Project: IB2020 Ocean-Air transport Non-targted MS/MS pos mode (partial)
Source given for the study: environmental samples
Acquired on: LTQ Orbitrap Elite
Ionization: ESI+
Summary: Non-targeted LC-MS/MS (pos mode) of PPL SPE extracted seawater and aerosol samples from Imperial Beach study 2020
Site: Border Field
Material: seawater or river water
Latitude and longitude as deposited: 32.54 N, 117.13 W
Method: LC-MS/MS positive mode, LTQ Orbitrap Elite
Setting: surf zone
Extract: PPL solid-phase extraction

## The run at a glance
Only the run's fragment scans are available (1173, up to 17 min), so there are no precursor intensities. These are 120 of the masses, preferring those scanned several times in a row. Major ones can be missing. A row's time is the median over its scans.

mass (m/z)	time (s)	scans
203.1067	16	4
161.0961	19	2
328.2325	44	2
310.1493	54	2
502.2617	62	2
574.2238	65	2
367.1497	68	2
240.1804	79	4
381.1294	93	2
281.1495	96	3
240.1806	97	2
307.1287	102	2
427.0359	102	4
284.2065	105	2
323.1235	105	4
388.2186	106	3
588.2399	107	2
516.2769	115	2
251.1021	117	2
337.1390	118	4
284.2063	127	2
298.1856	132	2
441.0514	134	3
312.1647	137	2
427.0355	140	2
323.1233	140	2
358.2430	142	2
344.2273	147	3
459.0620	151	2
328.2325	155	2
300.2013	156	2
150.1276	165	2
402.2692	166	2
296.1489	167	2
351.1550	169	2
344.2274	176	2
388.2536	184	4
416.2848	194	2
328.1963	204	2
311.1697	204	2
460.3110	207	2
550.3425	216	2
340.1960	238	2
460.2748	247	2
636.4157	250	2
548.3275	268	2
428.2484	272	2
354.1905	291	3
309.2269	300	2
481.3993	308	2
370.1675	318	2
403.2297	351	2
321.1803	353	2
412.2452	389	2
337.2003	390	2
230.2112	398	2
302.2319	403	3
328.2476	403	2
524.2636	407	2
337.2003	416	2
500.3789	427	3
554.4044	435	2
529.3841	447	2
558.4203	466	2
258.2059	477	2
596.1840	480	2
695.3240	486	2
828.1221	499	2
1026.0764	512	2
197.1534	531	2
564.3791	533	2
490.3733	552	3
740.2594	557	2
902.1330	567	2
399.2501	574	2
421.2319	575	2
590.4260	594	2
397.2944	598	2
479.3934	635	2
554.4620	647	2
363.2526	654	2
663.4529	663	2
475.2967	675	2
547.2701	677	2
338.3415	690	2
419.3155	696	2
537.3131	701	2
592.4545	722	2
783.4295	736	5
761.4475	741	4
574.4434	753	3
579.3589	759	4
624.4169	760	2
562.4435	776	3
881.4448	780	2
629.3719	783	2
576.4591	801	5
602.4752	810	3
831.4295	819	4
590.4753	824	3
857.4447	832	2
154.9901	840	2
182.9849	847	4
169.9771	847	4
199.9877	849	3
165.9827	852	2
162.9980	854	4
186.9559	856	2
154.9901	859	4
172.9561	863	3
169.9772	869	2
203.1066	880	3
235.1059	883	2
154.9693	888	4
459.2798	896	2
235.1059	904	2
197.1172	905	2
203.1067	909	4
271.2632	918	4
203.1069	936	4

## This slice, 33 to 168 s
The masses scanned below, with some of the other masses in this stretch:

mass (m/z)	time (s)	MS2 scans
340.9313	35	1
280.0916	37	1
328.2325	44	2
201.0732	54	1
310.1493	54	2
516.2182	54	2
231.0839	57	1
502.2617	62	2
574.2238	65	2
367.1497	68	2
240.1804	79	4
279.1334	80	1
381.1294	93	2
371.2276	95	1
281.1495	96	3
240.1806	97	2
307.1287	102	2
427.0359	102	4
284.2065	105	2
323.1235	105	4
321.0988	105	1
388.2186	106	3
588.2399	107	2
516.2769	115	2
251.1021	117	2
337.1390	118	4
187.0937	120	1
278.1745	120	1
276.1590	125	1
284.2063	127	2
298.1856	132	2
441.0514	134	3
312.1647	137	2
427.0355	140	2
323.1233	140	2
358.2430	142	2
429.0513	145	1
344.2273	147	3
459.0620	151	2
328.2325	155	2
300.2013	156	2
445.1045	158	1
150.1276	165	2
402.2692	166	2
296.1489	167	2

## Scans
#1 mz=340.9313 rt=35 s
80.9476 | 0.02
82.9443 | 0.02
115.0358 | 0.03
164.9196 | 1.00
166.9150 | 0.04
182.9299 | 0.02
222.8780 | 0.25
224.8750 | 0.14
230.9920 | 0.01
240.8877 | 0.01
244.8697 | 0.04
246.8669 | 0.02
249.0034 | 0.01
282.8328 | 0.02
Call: Likely inorganic or metal-containing ion. Estimated probability 0.80.

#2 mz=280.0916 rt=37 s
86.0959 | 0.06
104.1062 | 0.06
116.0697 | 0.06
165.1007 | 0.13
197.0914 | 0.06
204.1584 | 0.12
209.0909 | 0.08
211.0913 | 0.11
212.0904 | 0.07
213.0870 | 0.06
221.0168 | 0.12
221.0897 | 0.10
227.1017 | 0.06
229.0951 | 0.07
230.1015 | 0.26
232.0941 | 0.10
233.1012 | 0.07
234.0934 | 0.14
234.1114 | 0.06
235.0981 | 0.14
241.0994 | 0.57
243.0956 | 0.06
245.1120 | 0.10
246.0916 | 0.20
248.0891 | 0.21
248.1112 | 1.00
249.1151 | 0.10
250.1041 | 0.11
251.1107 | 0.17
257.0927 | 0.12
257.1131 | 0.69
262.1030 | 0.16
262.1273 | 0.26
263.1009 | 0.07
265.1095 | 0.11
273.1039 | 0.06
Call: Tentative composition C8H20NNaO6P+.

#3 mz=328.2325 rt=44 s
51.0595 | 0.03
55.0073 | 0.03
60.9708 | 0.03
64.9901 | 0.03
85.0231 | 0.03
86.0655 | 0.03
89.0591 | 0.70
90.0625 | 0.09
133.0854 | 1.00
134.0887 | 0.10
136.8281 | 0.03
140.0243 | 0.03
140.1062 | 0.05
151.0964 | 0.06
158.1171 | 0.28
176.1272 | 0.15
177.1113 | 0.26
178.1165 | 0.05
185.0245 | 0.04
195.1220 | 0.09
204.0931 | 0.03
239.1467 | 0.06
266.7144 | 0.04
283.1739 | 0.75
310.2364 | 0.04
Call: Tentative composition C14H34NO7+. Estimated probability 0.90. Likely class: Organooxygen compounds.
Peak assignments:
- 283.1739: C12H27O7+ loss of C2H7N
- 195.1220: C8H19O5+ loss of C6H15NO2
- 177.1113: C8H17O4+
- 176.1272: C8H18NO3+
- 158.1171: C8H16NO2+
- 151.0964: C6H15O4+ loss of C8H19NO3
- 133.0854: C6H13O3+
- 89.0591: C4H9O2+

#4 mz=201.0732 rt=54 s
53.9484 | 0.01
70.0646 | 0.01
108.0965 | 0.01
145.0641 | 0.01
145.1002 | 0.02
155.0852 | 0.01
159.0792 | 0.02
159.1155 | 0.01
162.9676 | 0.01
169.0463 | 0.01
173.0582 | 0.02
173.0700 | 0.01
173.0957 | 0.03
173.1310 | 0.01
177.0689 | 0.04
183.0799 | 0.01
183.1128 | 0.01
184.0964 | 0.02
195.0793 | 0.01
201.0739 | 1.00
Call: Losses from the precursor: CH4O to 169.0463. Small ions: 155.0852 C12H11+, 70.0646 C4H8N+.

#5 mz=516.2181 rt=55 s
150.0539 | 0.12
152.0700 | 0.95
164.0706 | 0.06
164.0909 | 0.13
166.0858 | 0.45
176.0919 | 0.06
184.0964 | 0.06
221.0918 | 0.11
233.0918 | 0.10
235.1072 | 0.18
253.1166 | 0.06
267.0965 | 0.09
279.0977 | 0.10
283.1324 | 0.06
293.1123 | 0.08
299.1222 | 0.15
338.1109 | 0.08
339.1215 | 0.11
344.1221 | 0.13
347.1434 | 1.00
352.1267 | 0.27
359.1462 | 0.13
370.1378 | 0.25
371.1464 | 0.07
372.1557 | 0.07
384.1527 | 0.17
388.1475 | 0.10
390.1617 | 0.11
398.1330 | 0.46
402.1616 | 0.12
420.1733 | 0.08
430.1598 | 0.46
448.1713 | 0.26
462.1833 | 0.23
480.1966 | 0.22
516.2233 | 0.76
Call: Losses from the precursor: 2 H2O to 480.1966. Small ions: 166.0858 C9H12NO2+, 164.0909 C6H14NO4+, 152.0700 C8H10NO2+, 150.0539 C8H8NO2+.

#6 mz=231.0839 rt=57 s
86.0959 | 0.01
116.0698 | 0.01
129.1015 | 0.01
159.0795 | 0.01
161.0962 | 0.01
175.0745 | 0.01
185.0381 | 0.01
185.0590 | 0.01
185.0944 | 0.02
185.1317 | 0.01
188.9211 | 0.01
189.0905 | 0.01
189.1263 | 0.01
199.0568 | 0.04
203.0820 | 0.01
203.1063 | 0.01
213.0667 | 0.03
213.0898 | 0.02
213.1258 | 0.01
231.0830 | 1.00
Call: Losses from the precursor: CH4O to 199.0568.

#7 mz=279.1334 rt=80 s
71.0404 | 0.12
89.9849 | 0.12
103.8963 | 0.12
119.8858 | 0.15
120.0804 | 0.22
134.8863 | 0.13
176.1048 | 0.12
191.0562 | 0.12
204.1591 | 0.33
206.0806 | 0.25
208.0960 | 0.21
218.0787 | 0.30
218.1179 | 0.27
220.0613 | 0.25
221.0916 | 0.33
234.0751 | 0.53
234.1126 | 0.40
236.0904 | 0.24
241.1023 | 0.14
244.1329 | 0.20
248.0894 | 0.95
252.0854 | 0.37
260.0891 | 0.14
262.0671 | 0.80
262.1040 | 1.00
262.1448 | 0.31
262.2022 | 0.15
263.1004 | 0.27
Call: Losses from the precursor: CH5N to 248.0894, C2H7N to 234.0751. Small ions: 120.0804 C8H10N+.

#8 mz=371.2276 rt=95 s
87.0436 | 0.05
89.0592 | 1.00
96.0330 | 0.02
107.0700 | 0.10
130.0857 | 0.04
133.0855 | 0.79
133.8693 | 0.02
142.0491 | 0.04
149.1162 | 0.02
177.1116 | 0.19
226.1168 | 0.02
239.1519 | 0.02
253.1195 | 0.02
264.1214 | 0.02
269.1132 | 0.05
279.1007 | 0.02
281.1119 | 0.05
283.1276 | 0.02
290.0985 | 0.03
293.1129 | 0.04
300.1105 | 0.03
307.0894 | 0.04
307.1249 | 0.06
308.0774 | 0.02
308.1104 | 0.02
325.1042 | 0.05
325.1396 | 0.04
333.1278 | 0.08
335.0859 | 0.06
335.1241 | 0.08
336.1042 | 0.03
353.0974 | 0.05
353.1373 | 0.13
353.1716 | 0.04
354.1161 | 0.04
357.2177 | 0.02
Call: Tentative formulas, best first: C16H35O9+, score 0.61. If right, neutral C16H34O9, [M+H]+. Assuming C16H35O9+: assigned product ions: 177.1116 C8H17O4+, 133.0855 C6H13O3+, 107.0700 C4H11O3+, 89.0592 C4H9O2+, 87.0436 C4H7O2+.

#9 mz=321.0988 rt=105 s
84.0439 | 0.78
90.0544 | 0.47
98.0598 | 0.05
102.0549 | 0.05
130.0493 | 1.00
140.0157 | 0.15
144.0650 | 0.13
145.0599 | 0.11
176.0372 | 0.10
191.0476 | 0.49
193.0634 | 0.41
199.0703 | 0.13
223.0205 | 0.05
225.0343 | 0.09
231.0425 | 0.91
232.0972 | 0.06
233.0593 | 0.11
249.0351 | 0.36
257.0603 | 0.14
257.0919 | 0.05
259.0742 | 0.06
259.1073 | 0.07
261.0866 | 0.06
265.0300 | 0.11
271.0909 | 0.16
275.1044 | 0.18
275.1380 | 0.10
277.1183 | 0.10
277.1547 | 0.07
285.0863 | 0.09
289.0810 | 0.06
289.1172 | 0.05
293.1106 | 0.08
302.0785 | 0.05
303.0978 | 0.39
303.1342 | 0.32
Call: Small ions: 130.0493 C5H8NO3+, 102.0549 C4H8NO2+, 90.0544 C3H8NO2+, 84.0439 C4H6NO+.

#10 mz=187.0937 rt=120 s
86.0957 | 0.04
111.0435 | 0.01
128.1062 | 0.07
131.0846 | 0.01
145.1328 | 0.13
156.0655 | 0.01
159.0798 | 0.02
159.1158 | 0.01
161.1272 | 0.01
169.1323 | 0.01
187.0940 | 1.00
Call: Small ions: 111.0435 C6H7O2+.

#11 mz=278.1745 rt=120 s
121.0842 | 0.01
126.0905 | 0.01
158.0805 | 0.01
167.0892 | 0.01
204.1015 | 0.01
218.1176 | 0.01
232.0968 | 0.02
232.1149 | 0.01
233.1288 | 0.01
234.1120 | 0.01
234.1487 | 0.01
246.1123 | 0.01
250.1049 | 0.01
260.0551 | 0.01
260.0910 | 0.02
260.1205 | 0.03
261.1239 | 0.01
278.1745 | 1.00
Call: Tentative composition C16H24NO3+. The call may need more than this one scan.

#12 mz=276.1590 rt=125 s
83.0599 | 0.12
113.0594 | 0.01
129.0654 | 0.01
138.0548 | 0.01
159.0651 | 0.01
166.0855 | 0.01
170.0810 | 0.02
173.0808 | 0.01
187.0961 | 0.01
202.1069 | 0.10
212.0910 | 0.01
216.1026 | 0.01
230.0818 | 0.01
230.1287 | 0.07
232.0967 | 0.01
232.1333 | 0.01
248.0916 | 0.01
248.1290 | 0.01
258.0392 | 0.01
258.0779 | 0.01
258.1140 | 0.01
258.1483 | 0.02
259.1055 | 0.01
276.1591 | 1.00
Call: Tentative composition C16H22NO3+. A better scan would help confirm this.

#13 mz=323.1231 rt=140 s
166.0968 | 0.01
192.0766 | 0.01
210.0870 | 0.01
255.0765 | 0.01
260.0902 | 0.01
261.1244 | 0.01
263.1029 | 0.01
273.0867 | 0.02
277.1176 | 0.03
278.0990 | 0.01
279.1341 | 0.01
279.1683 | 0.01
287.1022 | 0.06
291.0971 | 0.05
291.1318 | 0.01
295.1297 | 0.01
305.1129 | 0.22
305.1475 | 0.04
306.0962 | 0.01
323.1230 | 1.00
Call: Ion formula C15H19N2O6+; adduct and structure open.

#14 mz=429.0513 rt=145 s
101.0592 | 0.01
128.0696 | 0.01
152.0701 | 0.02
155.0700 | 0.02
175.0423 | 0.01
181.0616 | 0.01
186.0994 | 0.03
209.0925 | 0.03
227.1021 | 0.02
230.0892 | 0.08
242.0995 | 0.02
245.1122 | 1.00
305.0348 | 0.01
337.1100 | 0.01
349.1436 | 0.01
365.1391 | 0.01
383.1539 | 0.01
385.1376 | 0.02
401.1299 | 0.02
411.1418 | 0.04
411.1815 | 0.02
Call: Tentative formulas, best first: C17H18ClN2O7S+, score 0.14.

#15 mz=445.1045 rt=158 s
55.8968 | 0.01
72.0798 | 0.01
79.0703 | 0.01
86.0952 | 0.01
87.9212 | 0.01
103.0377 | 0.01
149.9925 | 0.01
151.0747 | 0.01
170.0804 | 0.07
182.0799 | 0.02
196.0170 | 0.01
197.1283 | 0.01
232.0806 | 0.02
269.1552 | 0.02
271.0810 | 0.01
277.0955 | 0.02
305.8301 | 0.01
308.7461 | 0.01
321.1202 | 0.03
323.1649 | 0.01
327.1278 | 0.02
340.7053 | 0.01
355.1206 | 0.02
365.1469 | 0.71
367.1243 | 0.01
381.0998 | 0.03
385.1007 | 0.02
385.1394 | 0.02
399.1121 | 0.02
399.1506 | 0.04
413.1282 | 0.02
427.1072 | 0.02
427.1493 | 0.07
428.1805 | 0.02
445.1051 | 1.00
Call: Losses from the precursor: SO3 to 365.1469. Small ions: 170.0804 C8H12NO3+.

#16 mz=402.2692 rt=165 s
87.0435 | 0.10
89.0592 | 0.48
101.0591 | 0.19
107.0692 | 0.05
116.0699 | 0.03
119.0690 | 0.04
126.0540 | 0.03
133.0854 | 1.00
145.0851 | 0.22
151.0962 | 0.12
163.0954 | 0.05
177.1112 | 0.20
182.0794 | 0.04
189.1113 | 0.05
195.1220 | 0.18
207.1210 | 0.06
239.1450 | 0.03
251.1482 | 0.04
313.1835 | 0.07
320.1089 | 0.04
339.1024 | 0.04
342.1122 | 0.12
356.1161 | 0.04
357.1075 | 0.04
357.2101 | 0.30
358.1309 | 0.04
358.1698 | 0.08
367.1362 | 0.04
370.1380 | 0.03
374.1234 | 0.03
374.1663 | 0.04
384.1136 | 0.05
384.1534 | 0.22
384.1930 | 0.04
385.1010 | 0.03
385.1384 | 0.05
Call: Ion C17H40NO9+, likely [M+NH4]+ of C17H36O9; structure open. Estimated probability 0.88.
Peak assignments:
- 357.2101: C15H33O9+ loss of C2H7N
- 313.1835: C13H29O8+ loss of C4H11NO
- 207.1210: C9H19O5+
- 195.1220: C8H19O5+
- 189.1113: C9H17O4+
- 177.1112: C8H17O4+
- 163.0954: C7H15O4+
- 151.0962: C6H15O4+
- 145.0851: C7H13O3+
- 133.0854: C6H13O3+
- 107.0692: C4H11O3+
- 101.0591: C5H9O2+
- 89.0592: C4H9O2+
- 87.0435: C4H7O2+

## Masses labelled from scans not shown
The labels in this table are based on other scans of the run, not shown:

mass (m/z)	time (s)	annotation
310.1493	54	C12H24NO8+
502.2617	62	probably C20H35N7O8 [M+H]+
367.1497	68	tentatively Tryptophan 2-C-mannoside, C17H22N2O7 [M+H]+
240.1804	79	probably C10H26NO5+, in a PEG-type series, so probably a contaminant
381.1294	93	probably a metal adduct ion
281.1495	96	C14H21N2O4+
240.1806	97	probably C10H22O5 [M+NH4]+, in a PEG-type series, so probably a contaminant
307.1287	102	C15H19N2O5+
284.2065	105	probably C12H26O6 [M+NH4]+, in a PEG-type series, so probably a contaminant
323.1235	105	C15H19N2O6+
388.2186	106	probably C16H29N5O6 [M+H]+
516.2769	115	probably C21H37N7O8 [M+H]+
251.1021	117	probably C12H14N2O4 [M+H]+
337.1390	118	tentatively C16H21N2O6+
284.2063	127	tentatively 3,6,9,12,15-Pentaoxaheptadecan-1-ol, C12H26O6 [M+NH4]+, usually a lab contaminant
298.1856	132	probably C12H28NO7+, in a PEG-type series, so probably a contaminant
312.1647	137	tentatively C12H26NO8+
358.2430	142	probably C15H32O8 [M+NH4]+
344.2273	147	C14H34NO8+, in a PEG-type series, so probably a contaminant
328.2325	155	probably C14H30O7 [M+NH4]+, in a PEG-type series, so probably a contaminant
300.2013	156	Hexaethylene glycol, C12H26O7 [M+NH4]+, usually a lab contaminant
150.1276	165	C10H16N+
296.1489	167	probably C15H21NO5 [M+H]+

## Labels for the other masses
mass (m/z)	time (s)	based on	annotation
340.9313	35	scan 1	probably an inorganic or metal-containing ion
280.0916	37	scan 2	tentatively C8H20NNaO6P+
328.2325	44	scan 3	tentatively C14H34NO7+, in a PEG-type series, so probably a contaminant
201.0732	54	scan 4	not assigned
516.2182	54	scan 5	not assigned
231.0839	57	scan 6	not assigned
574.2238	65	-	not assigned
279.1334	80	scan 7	not assigned
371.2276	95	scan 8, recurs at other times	not assigned (perhaps background, or a peak's tail)
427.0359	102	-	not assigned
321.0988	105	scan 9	not assigned
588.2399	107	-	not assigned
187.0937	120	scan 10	not assigned
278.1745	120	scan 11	tentatively C16H24NO3+
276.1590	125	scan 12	tentatively C16H22NO3+
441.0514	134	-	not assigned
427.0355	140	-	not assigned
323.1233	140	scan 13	probably C15H19N2O6+
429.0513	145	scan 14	not assigned
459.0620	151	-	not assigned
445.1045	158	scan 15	not assigned
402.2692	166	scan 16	probably C17H36O9 [M+NH4]+